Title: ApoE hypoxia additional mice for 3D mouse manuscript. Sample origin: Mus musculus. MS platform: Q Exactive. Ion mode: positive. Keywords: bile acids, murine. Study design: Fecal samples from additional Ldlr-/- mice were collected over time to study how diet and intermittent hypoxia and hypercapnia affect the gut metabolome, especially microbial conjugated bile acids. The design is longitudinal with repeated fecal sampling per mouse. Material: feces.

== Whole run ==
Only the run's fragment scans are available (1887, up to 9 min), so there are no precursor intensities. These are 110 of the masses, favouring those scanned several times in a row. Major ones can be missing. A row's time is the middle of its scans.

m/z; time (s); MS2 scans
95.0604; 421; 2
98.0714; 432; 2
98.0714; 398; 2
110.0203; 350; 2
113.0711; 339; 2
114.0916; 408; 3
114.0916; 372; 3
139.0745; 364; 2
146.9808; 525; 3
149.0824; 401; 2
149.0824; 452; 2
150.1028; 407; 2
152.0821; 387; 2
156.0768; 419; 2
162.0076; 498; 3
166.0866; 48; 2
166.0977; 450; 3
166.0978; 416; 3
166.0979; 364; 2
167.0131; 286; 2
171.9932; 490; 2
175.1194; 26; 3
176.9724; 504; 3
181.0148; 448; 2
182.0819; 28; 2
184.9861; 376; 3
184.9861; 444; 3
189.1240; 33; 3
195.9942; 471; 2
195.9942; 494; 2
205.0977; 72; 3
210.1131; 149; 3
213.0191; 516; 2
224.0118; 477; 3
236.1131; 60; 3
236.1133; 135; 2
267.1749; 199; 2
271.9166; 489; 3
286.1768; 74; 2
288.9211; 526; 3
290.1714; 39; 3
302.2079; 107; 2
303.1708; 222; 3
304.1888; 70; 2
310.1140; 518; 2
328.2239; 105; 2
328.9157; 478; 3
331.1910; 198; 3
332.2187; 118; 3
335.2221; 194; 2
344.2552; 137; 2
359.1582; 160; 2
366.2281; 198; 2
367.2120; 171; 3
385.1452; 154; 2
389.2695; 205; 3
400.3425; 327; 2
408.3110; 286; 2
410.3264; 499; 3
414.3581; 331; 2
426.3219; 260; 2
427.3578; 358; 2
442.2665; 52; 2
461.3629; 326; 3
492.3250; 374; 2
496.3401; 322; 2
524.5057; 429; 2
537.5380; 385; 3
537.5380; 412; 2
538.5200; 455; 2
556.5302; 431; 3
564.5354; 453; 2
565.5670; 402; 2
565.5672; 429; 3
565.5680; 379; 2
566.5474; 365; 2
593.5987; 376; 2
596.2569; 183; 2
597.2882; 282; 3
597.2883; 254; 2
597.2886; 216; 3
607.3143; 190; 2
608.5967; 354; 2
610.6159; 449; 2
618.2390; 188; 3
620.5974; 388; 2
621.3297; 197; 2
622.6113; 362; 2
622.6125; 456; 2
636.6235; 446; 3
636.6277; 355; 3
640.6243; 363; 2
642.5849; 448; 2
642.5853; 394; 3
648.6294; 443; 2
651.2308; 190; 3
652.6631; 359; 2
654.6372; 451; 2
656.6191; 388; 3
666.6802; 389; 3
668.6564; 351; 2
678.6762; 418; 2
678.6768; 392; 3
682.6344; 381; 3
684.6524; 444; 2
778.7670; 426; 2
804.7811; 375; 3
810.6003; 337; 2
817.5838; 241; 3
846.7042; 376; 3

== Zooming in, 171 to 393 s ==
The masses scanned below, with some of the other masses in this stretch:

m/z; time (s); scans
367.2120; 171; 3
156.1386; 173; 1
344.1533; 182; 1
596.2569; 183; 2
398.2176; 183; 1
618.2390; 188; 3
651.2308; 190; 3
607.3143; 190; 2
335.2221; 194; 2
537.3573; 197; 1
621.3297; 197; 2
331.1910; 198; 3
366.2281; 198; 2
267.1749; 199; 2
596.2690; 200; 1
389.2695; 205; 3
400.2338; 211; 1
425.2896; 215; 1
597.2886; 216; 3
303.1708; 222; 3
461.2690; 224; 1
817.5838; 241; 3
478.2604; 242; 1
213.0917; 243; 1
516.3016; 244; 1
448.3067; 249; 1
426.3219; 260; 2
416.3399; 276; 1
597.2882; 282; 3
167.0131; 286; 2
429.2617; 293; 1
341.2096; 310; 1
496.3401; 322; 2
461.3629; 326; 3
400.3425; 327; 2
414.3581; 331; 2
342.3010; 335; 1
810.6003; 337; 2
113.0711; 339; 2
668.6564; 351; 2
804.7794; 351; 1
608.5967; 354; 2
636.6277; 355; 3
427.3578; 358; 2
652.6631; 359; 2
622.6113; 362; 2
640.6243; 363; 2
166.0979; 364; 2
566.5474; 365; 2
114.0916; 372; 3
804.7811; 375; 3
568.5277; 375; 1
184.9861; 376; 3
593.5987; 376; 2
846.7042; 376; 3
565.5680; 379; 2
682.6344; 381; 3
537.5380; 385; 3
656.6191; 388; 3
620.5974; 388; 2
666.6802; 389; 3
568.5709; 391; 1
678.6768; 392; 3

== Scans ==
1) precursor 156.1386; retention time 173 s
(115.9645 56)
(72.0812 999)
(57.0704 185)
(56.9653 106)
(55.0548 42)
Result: Likely formula C9H17NO ([M+H]+, ion C9H18NO+).
Peak assignments:
  72.0812 C4H10N+ (loss of C5H8O)
  57.0704 C4H9+ (loss of C5H9NO)
  55.0548 C4H7+ (loss of C5H11NO)

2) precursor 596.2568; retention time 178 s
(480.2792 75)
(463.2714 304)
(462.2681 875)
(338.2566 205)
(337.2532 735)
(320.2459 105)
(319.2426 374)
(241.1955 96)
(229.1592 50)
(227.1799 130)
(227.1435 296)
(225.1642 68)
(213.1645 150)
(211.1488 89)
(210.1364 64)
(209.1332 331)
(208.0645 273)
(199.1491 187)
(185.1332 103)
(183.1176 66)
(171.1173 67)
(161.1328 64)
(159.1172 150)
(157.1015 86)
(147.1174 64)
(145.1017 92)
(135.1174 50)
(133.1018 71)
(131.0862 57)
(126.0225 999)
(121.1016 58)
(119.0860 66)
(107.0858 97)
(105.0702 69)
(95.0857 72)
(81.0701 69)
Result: [M+H]+ of C26H45NO10S2; a weak lead is 3-Sulfocholyltaurine, CC(CCC(=O)NCCS(=O)(=O)O)C1CCC2C3C(O)CC4CC(OS(=O)(=O)O)CCC4(C)C3CC(O)C12C or something close to it. Likely class: Steroids and steroid derivatives.
Peak assignments:
  337.2532 C24H33O+
  319.2426 C24H31+
  241.1955 C18H25+
  229.1592 C16H21O+
  227.1799 C17H23+
  227.1435 C16H19O+
  225.1642 C17H21+
  213.1645 C16H21+
  211.1488 C16H19+
  209.1332 C16H17+
  208.0645 C7H14NO4S+
  199.1491 C15H19+
  185.1332 C14H17+
  183.1176 C14H15+
  171.1173 C13H15+
  161.1328 C12H17+
  159.1172 C12H15+
  157.1015 C12H13+
  147.1174 C11H15+
  145.1017 C11H13+
  135.1174 C10H15+
  133.1018 C10H13+
  131.0862 C10H11+
  126.0225 C2H8NO3S+
  121.1016 C9H13+
  119.0860 C9H11+
  107.0858 C8H11+
  105.0702 C8H9+
  95.0857 C7H11+
  81.0701 C6H9+
Candidates for C26H45NO10S2 [M+H]+, with the chance of each:
  0.40 3-Sulfocholyltaurine, CC(CCC(=O)NCCS(=O)(=O)O)C1CCC2C3C(O)CC4CC(OS(=O)(=O)O)CCC4(C)C3CC(O)C12C
  0.13 CC(CCC(=O)NCCS(=O)(=O)O)C1CCC2C3C(OS(=O)(=O)O)CC4CC(O)CCC4(C)C3CC(O)C12C
  0.06 CC(CCC(=O)NCCS(=O)(=O)O)C1CCC2C3C(OS(=O)(=O)O)C(O)C4CC(O)CCC4(C)C3CCC12C
  0.41 none of these

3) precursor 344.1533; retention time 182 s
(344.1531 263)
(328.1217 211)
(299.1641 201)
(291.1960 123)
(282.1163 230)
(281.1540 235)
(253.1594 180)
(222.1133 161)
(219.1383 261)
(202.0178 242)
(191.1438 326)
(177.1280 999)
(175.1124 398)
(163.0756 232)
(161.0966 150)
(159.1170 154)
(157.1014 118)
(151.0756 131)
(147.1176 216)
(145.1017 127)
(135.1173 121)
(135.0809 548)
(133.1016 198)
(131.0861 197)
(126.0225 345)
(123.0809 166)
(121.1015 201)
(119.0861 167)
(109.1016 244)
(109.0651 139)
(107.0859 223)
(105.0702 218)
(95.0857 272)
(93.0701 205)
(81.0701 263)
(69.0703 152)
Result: Small ions: 159.1170 C12H15+, 157.1014 C12H13+, 147.1176 C11H15+, 145.1017 C11H13+, 135.1173 C10H15+, 135.0809 C9H11O+, 133.1016 C10H13+, 131.0861 C10H11+, 123.0809 C8H11O+, 121.1015 C9H13+, 119.0861 C9H11+, 109.1016 C8H13+, 109.0651 C7H9O+, 107.0859 C8H11+, 105.0702 C8H9+, 95.0857 C7H11+, 93.0701 C7H9+, 81.0701 C6H9+, 69.0703 C5H9+. Ranked ion formulas (unconfirmed): C16H26NO5S+ 0.49. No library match.

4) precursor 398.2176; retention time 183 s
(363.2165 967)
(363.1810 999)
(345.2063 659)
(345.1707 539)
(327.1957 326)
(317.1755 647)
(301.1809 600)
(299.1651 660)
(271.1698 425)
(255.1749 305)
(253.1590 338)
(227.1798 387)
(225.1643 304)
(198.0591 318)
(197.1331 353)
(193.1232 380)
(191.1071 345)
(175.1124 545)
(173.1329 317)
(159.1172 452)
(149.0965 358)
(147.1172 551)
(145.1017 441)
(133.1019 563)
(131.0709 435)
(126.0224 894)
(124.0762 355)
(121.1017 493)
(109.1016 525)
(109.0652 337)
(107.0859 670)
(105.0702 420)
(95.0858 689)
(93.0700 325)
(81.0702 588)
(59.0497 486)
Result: Best ion formula, uncertain: C20H32NO7+.
Peak assignments:
  363.1810 C20H27O6+ (loss of H2O + NH3)
  345.1707 C20H25O5+ (loss of 2 H2O + NH3)
  317.1755 C19H25O4+
  301.1809 C19H25O3+
  299.1651 C19H23O3+
  271.1698 C18H23O2+
  255.1749 C18H23O+
  253.1590 C18H21O+
  227.1798 C17H23+ (loss of C3H9NO7)
  225.1643 C17H21+
  197.1331 C15H17+
  193.1232 C12H17O2+
  191.1071 C12H15O2+
  175.1124 C12H15O+
  173.1329 C13H17+
  159.1172 C12H15+
  149.0965 C10H13O+
  147.1172 C11H15+
  145.1017 C11H13+
  133.1019 C10H13+
  131.0709 C6H11O3+
  121.1017 C9H13+
  109.1016 C8H13+
  109.0652 C7H9O+
  107.0859 C8H11+
  105.0702 C8H9+
  95.0858 C7H11+
  93.0700 C7H9+
  81.0702 C6H9+
  59.0497 C3H7O+

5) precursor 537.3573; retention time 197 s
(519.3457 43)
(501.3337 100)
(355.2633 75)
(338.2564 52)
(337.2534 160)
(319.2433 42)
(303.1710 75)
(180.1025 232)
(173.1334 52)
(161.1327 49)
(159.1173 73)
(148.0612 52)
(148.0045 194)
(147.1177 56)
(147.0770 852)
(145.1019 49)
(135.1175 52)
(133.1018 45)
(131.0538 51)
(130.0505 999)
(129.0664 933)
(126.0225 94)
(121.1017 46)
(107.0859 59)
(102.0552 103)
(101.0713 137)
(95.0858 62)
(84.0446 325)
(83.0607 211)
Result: Small ions: 173.1334 C13H17+, 159.1173 C12H15+, 148.0612 C5H10NO4+, 147.1177 C11H15+, 147.0770 C5H11N2O3+, 135.1175 C10H15+, 130.0505 C5H8NO3+, 129.0664 C5H9N2O2+, 107.0859 C8H11+, 102.0552 C4H8NO2+, 101.0713 C4H9N2O+, 95.0858 C7H11+, 84.0446 C4H6NO+, 83.0607 C4H7N2+. Often a marker: 84.0446 (glutamate or glutamine fragment); isomers are possible. No formula scored well. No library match.

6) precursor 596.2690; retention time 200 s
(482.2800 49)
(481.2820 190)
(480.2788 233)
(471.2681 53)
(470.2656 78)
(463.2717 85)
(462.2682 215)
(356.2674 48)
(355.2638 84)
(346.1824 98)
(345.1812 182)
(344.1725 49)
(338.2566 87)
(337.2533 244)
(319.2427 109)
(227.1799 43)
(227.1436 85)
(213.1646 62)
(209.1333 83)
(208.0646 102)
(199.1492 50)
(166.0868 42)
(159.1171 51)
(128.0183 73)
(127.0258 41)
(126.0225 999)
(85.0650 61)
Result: Small ions: 159.1171 C12H15+, 85.0650 C5H9O+. No formula scored well. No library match.

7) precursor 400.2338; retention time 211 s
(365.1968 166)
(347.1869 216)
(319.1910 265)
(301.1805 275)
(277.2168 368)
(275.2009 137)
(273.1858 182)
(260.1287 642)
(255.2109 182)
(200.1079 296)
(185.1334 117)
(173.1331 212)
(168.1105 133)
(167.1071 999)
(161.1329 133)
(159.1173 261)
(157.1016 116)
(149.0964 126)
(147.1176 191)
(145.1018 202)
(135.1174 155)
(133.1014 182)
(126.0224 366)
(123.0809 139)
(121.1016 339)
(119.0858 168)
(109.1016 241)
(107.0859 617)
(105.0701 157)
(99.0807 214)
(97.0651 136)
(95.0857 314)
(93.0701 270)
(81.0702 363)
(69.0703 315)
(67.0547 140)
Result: Best ion formula, uncertain: C20H34NO7+. This scan alone may not settle the call.
Peak assignments:
  365.1968 C20H29O6+ (loss of H2O + NH3)
  347.1869 C20H27O5+ (loss of 2 H2O + NH3)
  319.1910 C19H27O4+
  301.1805 C19H25O3+
  277.2168 C18H29O2+ (loss of C2H5NO5)
  275.2009 C18H27O2+ (loss of C2H7NO5)
  273.1858 C18H25O2+
  255.2109 C19H27+
  200.1079 C13H14NO+
  185.1334 C14H17+
  173.1331 C13H17+
  167.1071 C10H15O2+
  161.1329 C12H17+
  159.1173 C12H15+
  157.1016 C12H13+
  149.0964 C10H13O+
  147.1176 C11H15+
  145.1018 C11H13+
  135.1174 C10H15+
  133.1014 C10H13+
  123.0809 C8H11O+
  121.1016 C9H13+
  119.0858 C9H11+
  109.1016 C8H13+
  107.0859 C8H11+
  105.0701 C8H9+
  99.0807 C6H11O+
  97.0651 C6H9O+
  95.0857 C7H11+
  93.0701 C7H9+
  81.0702 C6H9+
  69.0703 C5H9+
  67.0547 C5H7+

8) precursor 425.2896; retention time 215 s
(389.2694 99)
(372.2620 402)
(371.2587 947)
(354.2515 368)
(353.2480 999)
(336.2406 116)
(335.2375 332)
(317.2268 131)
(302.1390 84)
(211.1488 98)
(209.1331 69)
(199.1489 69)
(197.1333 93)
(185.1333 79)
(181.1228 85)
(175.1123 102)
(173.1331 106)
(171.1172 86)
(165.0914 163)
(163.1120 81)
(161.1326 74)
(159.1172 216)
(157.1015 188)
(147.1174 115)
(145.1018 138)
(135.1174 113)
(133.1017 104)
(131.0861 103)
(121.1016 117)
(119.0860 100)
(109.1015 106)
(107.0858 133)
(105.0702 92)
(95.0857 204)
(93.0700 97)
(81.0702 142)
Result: Likely formula C24H40O6 ([M+H]+, ion C24H41O6+). Likely class: Steroids and steroid derivatives.
Peak assignments:
  389.2694 C24H37O4+ (loss of 2 H2O)
  371.2587 C24H35O3+ (loss of 3 H2O)
  353.2480 C24H33O2+
  335.2375 C24H31O+
  211.1488 C16H19+
  209.1331 C16H17+
  199.1489 C15H19+
  197.1333 C15H17+
  185.1333 C14H17+
  181.1228 C11H17O2+
  175.1123 C12H15O+
  173.1331 C13H17+
  171.1172 C13H15+
  165.0914 C10H13O2+
  163.1120 C11H15O+
  161.1326 C12H17+
  159.1172 C12H15+
  157.1015 C12H13+
  147.1174 C11H15+
  145.1018 C11H13+
  135.1174 C10H15+
  133.1017 C10H13+
  131.0861 C10H11+
  121.1016 C9H13+
  119.0860 C9H11+
  109.1015 C8H13+
  107.0858 C8H11+
  105.0702 C8H9+
  95.0857 C7H11+
  93.0700 C7H9+
  81.0702 C6H9+
Candidates for C24H40O6 [M+H]+, with the chance of each:
  0.20 CC(CCC(=O)O)C1CCC2C3C(O)C(O)C4CC(O)C(O)CC4(C)C3CCC12C
  0.09 CC(CCC(=O)O)C1CCC2C3C(O)C(O)C4CC(O)CCC4(C)C3CC(O)C12C
  0.71 none of these

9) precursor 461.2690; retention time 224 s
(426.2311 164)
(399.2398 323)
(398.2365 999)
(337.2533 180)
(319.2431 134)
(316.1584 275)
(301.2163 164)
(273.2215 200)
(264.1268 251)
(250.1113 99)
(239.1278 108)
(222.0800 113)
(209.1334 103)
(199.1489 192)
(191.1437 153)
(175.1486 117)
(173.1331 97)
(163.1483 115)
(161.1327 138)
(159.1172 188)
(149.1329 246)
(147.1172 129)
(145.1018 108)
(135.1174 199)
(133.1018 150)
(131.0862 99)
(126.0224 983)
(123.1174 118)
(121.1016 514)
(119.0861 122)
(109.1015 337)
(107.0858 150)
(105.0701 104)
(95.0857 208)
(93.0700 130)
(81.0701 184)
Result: Small ions: 173.1331 C13H17+, 163.1483 C12H19+, 161.1327 C12H17+, 159.1172 C12H15+, 149.1329 C11H17+, 147.1172 C11H15+, 145.1018 C11H13+, 135.1174 C10H15+, 133.1018 C10H13+, 131.0862 C10H11+, 123.1174 C9H15+, 121.1016 C9H13+, 119.0861 C9H11+, 109.1015 C8H13+, 107.0858 C8H11+, 105.0701 C8H9+, 95.0857 C7H11+, 93.0700 C7H9+, 81.0701 C6H9+. Ranked ion formulas (unconfirmed): C22H41N2O6S+ 0.15. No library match. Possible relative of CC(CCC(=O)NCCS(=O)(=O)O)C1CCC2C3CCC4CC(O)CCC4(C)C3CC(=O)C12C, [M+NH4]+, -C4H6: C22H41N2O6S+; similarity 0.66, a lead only.

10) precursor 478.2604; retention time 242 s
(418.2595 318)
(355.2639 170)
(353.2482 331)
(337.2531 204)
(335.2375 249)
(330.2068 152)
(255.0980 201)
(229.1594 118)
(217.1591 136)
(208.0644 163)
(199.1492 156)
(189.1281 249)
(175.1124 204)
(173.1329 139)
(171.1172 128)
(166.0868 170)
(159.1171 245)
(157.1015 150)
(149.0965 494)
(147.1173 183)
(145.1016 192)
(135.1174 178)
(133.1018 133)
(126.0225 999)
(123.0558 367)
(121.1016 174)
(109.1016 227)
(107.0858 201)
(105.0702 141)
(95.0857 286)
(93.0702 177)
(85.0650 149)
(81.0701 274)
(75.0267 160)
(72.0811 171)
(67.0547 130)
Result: Best ion formula, uncertain: C26H40NO5S+. Likely class: Steroids and steroid derivatives. This scan alone may not settle the call.
Peak assignments:
  418.2595 C24H36NO5+ (loss of C2H4S)
  355.2639 C24H35O2+ (loss of C2H5NO3S)
  353.2482 C24H33O2+ (loss of C2H7NO3S)
  337.2531 C24H33O+ (loss of C2H7NO4S)
  335.2375 C24H31O+
  330.2068 C20H28NO3+ (loss of C6H12O2S)
  229.1594 C16H21O+
  217.1591 C15H21O+
  208.0644 C7H14NO4S+
  199.1492 C15H19+
  189.1281 C13H17O+
  175.1124 C12H15O+
  173.1329 C13H17+
  171.1172 C13H15+
  166.0868 C9H12NO2+
  159.1171 C12H15+
  157.1015 C12H13+
  149.0965 C10H13O+
  147.1173 C11H15+
  145.1016 C11H13+
  135.1174 C10H15+
  133.1018 C10H13+
  126.0225 C2H8NO3S+
  121.1016 C9H13+
  109.1016 C8H13+
  107.0858 C8H11+
  105.0702 C8H9+
  95.0857 C7H11+
  93.0702 C7H9+
  85.0650 C5H9O+
  81.0701 C6H9+
  75.0267 C3H7S+
  72.0811 C4H10N+
  67.0547 C5H7+

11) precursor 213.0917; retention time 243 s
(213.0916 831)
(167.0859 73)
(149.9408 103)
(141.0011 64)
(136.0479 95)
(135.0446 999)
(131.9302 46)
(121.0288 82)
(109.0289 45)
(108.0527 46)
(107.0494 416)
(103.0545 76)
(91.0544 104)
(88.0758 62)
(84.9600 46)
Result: Tentatively Pinosylvin, Oc1cc(O)cc(C=Cc2ccccc2)c1 (C14H12O2, [M+H]+).
Peak assignments:
  213.0916 C14H13O2+ precursor
  167.0859 C13H11+ (loss of CH2O2)
  135.0446 C8H7O2+ (loss of C6H6)
  121.0288 C7H5O2+ (loss of C7H8)
  109.0289 C6H5O2+ (loss of C8H8)
  107.0494 C7H7O+ (loss of C7H6O)
  103.0545 C8H7+ (loss of C6H6O2)
  91.0544 C7H7+ (loss of C7H6O2)
Candidates for C14H12O2 [M+H]+, with the chance of each:
  0.60 Pinosylvin, Oc1cc(O)cc(C=Cc2ccccc2)c1
  0.04 2-phenyl-2,3-dihydro-1-benzofuran-4-ol, Oc1cccc2c1CC(c1ccccc1)O2
  0.36 none of these

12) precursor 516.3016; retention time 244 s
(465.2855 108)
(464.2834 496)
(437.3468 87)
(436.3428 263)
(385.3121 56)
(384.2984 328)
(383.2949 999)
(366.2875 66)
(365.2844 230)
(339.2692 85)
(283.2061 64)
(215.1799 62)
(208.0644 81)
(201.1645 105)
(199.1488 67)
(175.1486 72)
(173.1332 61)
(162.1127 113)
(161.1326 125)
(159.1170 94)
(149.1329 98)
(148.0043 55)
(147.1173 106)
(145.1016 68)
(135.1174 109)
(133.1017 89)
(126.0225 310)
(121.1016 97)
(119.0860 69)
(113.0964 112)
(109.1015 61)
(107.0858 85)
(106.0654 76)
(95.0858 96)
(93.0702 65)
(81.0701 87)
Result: Small ions: 173.1332 C13H17+, 162.1127 C7H16NO3+, 161.1326 C12H17+, 159.1170 C12H15+, 149.1329 C11H17+, 147.1173 C11H15+, 145.1016 C11H13+, 135.1174 C10H15+, 133.1017 C10H13+, 121.1016 C9H13+, 119.0860 C9H11+, 113.0964 C7H13O+, 109.1015 C8H13+, 107.0858 C8H11+, 106.0654 C7H8N+, 95.0858 C7H11+, 93.0702 C7H9+, 81.0701 C6H9+. No formula scored well. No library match.

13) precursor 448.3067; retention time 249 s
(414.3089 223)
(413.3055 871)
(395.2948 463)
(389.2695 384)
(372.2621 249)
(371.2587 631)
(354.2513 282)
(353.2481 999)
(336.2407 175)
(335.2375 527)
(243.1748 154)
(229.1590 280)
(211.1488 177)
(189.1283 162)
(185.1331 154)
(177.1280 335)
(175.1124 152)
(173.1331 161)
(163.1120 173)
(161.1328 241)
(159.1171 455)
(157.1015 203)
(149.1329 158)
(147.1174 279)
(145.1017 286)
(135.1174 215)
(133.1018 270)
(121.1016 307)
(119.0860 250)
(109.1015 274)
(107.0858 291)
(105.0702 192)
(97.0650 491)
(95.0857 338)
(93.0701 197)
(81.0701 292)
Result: Likely formula C26H38O5 ([M+NH4]+, ion C26H42NO5+). Likely class: Steroids and steroid derivatives.
Peak assignments:
  389.2695 C24H37O4+ (loss of C2H5NO)
  371.2587 C24H35O3+ (loss of C2H7NO2)
  353.2481 C24H33O2+
  335.2375 C24H31O+
  243.1748 C17H23O+
  229.1590 C16H21O+
  211.1488 C16H19+
  189.1283 C13H17O+
  185.1331 C14H17+
  177.1280 C12H17O+
  175.1124 C12H15O+
  173.1331 C13H17+
  163.1120 C11H15O+
  161.1328 C12H17+
  159.1171 C12H15+
  157.1015 C12H13+
  149.1329 C11H17+
  147.1174 C11H15+
  145.1017 C11H13+
  135.1174 C10H15+
  133.1018 C10H13+
  121.1016 C9H13+
  119.0860 C9H11+
  109.1015 C8H13+
  107.0858 C8H11+
  105.0702 C8H9+
  97.0650 C6H9O+
  95.0857 C7H11+
  93.0701 C7H9+
  81.0701 C6H9+

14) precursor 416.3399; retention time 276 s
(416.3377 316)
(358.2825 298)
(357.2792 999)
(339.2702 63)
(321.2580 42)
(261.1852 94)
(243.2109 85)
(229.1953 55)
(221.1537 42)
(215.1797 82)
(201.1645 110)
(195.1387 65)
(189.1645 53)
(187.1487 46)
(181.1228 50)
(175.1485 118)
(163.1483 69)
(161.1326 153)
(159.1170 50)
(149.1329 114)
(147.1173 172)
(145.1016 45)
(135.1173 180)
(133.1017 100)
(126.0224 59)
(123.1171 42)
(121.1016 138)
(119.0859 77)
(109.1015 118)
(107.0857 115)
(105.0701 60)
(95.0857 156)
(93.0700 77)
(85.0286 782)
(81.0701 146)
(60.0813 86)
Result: Small ions: 163.1483 C12H19+, 161.1326 C12H17+, 159.1170 C12H15+, 149.1329 C11H17+, 147.1173 C11H15+, 135.1173 C10H15+, 133.1017 C10H13+, 121.1016 C9H13+, 119.0859 C9H11+, 109.1015 C8H13+, 107.0857 C8H11+, 105.0701 C8H9+, 95.0857 C7H11+, 93.0700 C7H9+, 85.0286 C4H5O2+, 81.0701 C6H9+, 60.0813 C3H10N+. Often a marker: 85.0286 (the acylcarnitine marker); isomers are possible. No formula scored well. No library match.

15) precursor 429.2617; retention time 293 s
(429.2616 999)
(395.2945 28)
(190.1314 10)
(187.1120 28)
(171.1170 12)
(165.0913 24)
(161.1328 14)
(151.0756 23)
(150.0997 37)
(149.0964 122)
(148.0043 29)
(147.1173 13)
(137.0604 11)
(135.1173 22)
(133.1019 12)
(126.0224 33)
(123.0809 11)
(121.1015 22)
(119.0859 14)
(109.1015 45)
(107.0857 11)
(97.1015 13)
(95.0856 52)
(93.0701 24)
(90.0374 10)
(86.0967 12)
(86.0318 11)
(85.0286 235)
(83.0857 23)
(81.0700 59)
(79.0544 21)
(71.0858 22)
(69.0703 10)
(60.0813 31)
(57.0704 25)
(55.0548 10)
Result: Best ion formula, uncertain: C24H38NaO5+.
Peak assignments:
  429.2616 C24H38NaO5+ precursor
  187.1120 C13H15O+
  171.1170 C13H15+
  165.0913 C10H13O2+
  161.1328 C12H17+
  151.0756 C9H11O2+
  149.0964 C10H13O+
  147.1173 C11H15+
  137.0604 C8H9O2+
  135.1173 C10H15+
  133.1019 C10H13+
  123.0809 C8H11O+
  121.1015 C9H13+
  119.0859 C9H11+
  109.1015 C8H13+
  107.0857 C8H11+
  97.1015 C7H13+
  95.0856 C7H11+
  93.0701 C7H9+
  85.0286 C4H5O2+
  83.0857 C6H11+
  81.0700 C6H9+
  79.0544 C6H7+
  71.0858 C5H11+
  69.0703 C5H9+
  57.0704 C4H9+
  55.0548 C4H7+

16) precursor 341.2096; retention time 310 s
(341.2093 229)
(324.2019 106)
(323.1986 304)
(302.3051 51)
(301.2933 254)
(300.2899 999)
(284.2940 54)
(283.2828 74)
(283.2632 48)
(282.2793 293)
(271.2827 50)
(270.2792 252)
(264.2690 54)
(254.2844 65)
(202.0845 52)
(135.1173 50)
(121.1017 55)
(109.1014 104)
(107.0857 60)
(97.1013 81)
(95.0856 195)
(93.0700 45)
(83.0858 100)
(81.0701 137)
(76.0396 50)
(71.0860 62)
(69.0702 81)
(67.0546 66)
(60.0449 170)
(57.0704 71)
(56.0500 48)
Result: Losses from the precursor: H2O to 323.1986. Small ions: 121.1017 C9H13+, 109.1014 C8H13+, 107.0857 C8H11+, 97.1013 C7H13+, 95.0856 C7H11+, 83.0858 C6H11+, 81.0701 C6H9+, 76.0396 C2H6NO2+, 71.0860 C5H11+, 69.0702 C5H9+, 67.0546 C5H7+, 60.0449 C2H6NO+, 57.0704 C4H9+. No formula scored well. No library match.

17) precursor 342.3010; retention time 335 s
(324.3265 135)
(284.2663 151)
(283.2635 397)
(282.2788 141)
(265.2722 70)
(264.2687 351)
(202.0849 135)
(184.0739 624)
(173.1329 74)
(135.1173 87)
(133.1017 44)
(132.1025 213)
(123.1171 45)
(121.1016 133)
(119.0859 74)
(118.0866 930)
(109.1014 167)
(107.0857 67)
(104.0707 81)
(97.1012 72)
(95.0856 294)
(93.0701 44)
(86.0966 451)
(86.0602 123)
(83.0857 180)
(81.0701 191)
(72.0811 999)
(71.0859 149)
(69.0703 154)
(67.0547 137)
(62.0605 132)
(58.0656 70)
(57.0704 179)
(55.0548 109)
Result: Small ions: 135.1173 C10H15+, 132.1025 C6H14NO2+, 121.1016 C9H13+, 119.0859 C9H11+, 118.0866 C5H12NO2+, 109.1014 C8H13+, 107.0857 C8H11+, 104.0707 C4H10NO2+, 97.1012 C7H13+, 95.0856 C7H11+, 86.0966 C5H12N+, 86.0602 C4H8NO+, 83.0857 C6H11+, 81.0701 C6H9+, 72.0811 C4H10N+, 71.0859 C5H11+, 69.0703 C5H9+, 67.0547 C5H7+, 62.0605 C2H8NO+, 58.0656 C3H8N+, 57.0704 C4H9+, 55.0548 C4H7+. No formula scored well. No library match.

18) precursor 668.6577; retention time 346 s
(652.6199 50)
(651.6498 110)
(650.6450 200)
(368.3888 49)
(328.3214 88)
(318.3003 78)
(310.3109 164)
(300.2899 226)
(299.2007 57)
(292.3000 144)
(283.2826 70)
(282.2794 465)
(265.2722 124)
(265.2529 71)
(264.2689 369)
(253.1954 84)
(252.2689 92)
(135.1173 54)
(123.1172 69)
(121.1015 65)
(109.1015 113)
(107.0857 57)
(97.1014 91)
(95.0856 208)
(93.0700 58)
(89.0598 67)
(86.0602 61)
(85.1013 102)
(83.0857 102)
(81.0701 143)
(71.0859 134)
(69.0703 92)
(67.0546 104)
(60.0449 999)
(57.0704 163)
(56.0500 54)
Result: Probably Cer 42:0;O3, C42H85NO4, as [M+H]+.
Peak assignments:
  650.6450 C42H84NO3+ (loss of H2O)
  368.3888 C24H50NO+
  328.3214 C20H42NO2+
  318.3003 C18H40NO3+
  310.3109 C20H40NO+
  300.2899 C18H38NO2+
  292.3000 C20H38N+
  282.2794 C18H36NO+
  265.2529 C18H33O+
  264.2689 C18H34N+
  252.2689 C17H34N+
  135.1173 C10H15+
  123.1172 C9H15+
  121.1015 C9H13+
  109.1015 C8H13+
  107.0857 C8H11+
  97.1014 C7H13+
  95.0856 C7H11+
  93.0700 C7H9+
  86.0602 C4H8NO+
  85.1013 C6H13+
  83.0857 C6H11+
  81.0701 C6H9+
  71.0859 C5H11+
  69.0703 C5H9+
  67.0546 C5H7+
  60.0449 C2H6NO+
  57.0704 C4H9+
  56.0500 C3H6N+

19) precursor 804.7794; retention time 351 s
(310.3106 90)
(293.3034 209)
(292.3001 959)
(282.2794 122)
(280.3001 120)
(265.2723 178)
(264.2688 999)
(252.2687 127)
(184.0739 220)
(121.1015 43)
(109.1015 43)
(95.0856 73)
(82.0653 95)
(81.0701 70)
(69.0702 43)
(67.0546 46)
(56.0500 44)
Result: Likely formula C52H101NO4 ([M+H]+, ion C52H102NO4+).
Peak assignments:
  310.3106 C20H40NO+
  292.3001 C20H38N+
  282.2794 C18H36NO+
  280.3001 C19H38N+
  264.2688 C18H34N+
  252.2687 C17H34N+
  121.1015 C9H13+
  109.1015 C8H13+
  95.0856 C7H11+
  82.0653 C5H8N+
  81.0701 C6H9+
  69.0702 C5H9+
  67.0546 C5H7+
  56.0500 C3H6N+

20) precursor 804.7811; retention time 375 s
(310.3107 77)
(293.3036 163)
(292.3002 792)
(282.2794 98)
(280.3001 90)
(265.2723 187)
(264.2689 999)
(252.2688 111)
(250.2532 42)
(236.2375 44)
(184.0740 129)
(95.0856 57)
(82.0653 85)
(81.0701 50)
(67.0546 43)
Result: Likely formula C52H101NO4 ([M+H]+, ion C52H102NO4+).
Peak assignments:
  310.3107 C20H40NO+
  292.3002 C20H38N+
  282.2794 C18H36NO+
  280.3001 C19H38N+
  264.2689 C18H34N+
  252.2688 C17H34N+
  250.2532 C17H32N+
  236.2375 C16H30N+
  95.0856 C7H11+
  82.0653 C5H8N+
  81.0701 C6H9+
  67.0546 C5H7+

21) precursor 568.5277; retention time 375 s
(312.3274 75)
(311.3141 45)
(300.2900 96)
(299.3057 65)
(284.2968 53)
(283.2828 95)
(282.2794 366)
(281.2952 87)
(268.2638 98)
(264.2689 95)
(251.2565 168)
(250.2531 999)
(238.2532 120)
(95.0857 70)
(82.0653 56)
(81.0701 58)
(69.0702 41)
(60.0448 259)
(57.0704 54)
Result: Probably Cer 35:1;O3, C35H69NO4, as [M+H]+.
Peak assignments:
  312.3274 C20H42NO+
  300.2900 C18H38NO2+
  282.2794 C18H36NO+
  268.2638 C17H34NO+
  264.2689 C18H34N+
  250.2531 C17H32N+
  238.2532 C16H32N+
  95.0857 C7H11+
  82.0653 C5H8N+
  81.0701 C6H9+
  69.0702 C5H9+
  60.0448 C2H6NO+
  57.0704 C4H9+

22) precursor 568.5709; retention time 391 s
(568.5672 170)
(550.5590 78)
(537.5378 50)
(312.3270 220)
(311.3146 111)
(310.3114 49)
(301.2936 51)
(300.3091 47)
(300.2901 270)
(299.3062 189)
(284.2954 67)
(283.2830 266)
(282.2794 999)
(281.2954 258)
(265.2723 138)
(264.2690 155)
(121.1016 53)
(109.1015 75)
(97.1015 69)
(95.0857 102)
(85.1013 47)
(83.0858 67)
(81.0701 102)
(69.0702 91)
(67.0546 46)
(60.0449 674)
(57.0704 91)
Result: Small ions: 121.1016 C9H13+, 109.1015 C8H13+, 97.1015 C7H13+, 95.0857 C7H11+, 83.0858 C6H11+, 81.0701 C6H9+, 69.0702 C5H9+, 60.0449 C2H6NO+, 57.0704 C4H9+. No formula scored well. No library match.

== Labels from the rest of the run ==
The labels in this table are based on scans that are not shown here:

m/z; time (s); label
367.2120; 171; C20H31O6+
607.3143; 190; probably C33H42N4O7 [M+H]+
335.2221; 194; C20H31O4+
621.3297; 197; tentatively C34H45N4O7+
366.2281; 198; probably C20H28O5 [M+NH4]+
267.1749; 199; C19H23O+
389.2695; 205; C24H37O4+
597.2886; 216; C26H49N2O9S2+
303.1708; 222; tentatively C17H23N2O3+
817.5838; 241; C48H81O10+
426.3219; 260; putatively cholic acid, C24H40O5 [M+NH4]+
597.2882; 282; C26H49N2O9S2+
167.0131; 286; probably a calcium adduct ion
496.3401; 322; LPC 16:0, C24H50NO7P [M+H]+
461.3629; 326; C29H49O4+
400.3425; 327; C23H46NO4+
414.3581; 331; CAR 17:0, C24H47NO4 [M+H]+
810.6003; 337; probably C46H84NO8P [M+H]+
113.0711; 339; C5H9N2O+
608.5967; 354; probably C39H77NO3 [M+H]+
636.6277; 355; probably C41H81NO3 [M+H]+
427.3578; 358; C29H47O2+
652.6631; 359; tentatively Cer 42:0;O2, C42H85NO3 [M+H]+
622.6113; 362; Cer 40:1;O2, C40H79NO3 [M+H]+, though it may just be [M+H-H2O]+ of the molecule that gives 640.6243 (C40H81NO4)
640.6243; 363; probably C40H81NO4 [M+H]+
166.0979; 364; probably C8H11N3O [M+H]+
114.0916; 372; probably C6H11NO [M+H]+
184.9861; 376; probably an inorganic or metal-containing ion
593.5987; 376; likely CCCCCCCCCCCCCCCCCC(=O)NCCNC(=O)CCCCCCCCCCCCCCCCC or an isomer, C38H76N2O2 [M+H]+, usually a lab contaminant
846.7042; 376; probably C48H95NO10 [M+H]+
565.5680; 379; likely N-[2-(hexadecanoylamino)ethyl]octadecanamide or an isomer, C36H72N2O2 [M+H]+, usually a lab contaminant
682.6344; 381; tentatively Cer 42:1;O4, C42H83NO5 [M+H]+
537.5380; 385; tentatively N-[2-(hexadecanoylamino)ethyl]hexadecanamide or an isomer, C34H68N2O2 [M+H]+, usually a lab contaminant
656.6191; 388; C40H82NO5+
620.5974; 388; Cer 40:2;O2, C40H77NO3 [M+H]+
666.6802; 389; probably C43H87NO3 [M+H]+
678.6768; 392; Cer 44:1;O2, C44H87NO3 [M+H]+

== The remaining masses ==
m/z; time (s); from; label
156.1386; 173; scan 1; probably C9H17NO [M+H]+
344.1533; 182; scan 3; not assigned
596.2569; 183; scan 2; tentatively 3-Sulfocholyltaurine or an isomer, C26H45NO10S2 [M+H]+
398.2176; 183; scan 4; tentatively C20H32NO7+
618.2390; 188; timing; probably [M+Na]+ of the molecule that gives 596.2569 (tentatively 3-Sulfocholyltaurine or an isomer)
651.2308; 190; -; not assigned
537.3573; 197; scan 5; not assigned
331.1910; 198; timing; probably [M+H-H2O]+ of the molecule that gives 366.2281 (C20H28O5)
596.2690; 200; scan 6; not assigned
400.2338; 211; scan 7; tentatively C20H34NO7+
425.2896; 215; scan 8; probably C24H40O6 [M+H]+
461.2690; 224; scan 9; not assigned
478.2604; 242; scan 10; tentatively C26H40NO5S+
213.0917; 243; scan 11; tentatively Pinosylvin, C14H12O2 [M+H]+
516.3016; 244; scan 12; not assigned
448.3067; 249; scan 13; probably C26H38O5 [M+NH4]+
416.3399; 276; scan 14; not assigned
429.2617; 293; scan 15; tentatively C24H38NaO5+
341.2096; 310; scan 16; not assigned
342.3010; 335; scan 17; not assigned
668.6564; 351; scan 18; likely Cer 42:0;O3, C42H85NO4 [M+H]+
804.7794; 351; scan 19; probably C52H101NO4 [M+H]+
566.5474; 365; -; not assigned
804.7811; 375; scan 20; probably C52H101NO4 [M+H]+
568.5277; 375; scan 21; likely Cer 35:1;O3, C35H69NO4 [M+H]+
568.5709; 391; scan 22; not assigned

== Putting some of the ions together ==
- At 183 s, 2 masses probably come from one molecule, tentatively 3-Sulfocholyltaurine or an isomer (C26H45NO10S2): 596.2569 [M+H]+ and 618.2390 [M+Na]+.
- At 198 s, 2 masses probably come from one molecule, C20H28O5: 366.2281 [M+NH4]+ and 331.1910 [M+H-H2O]+.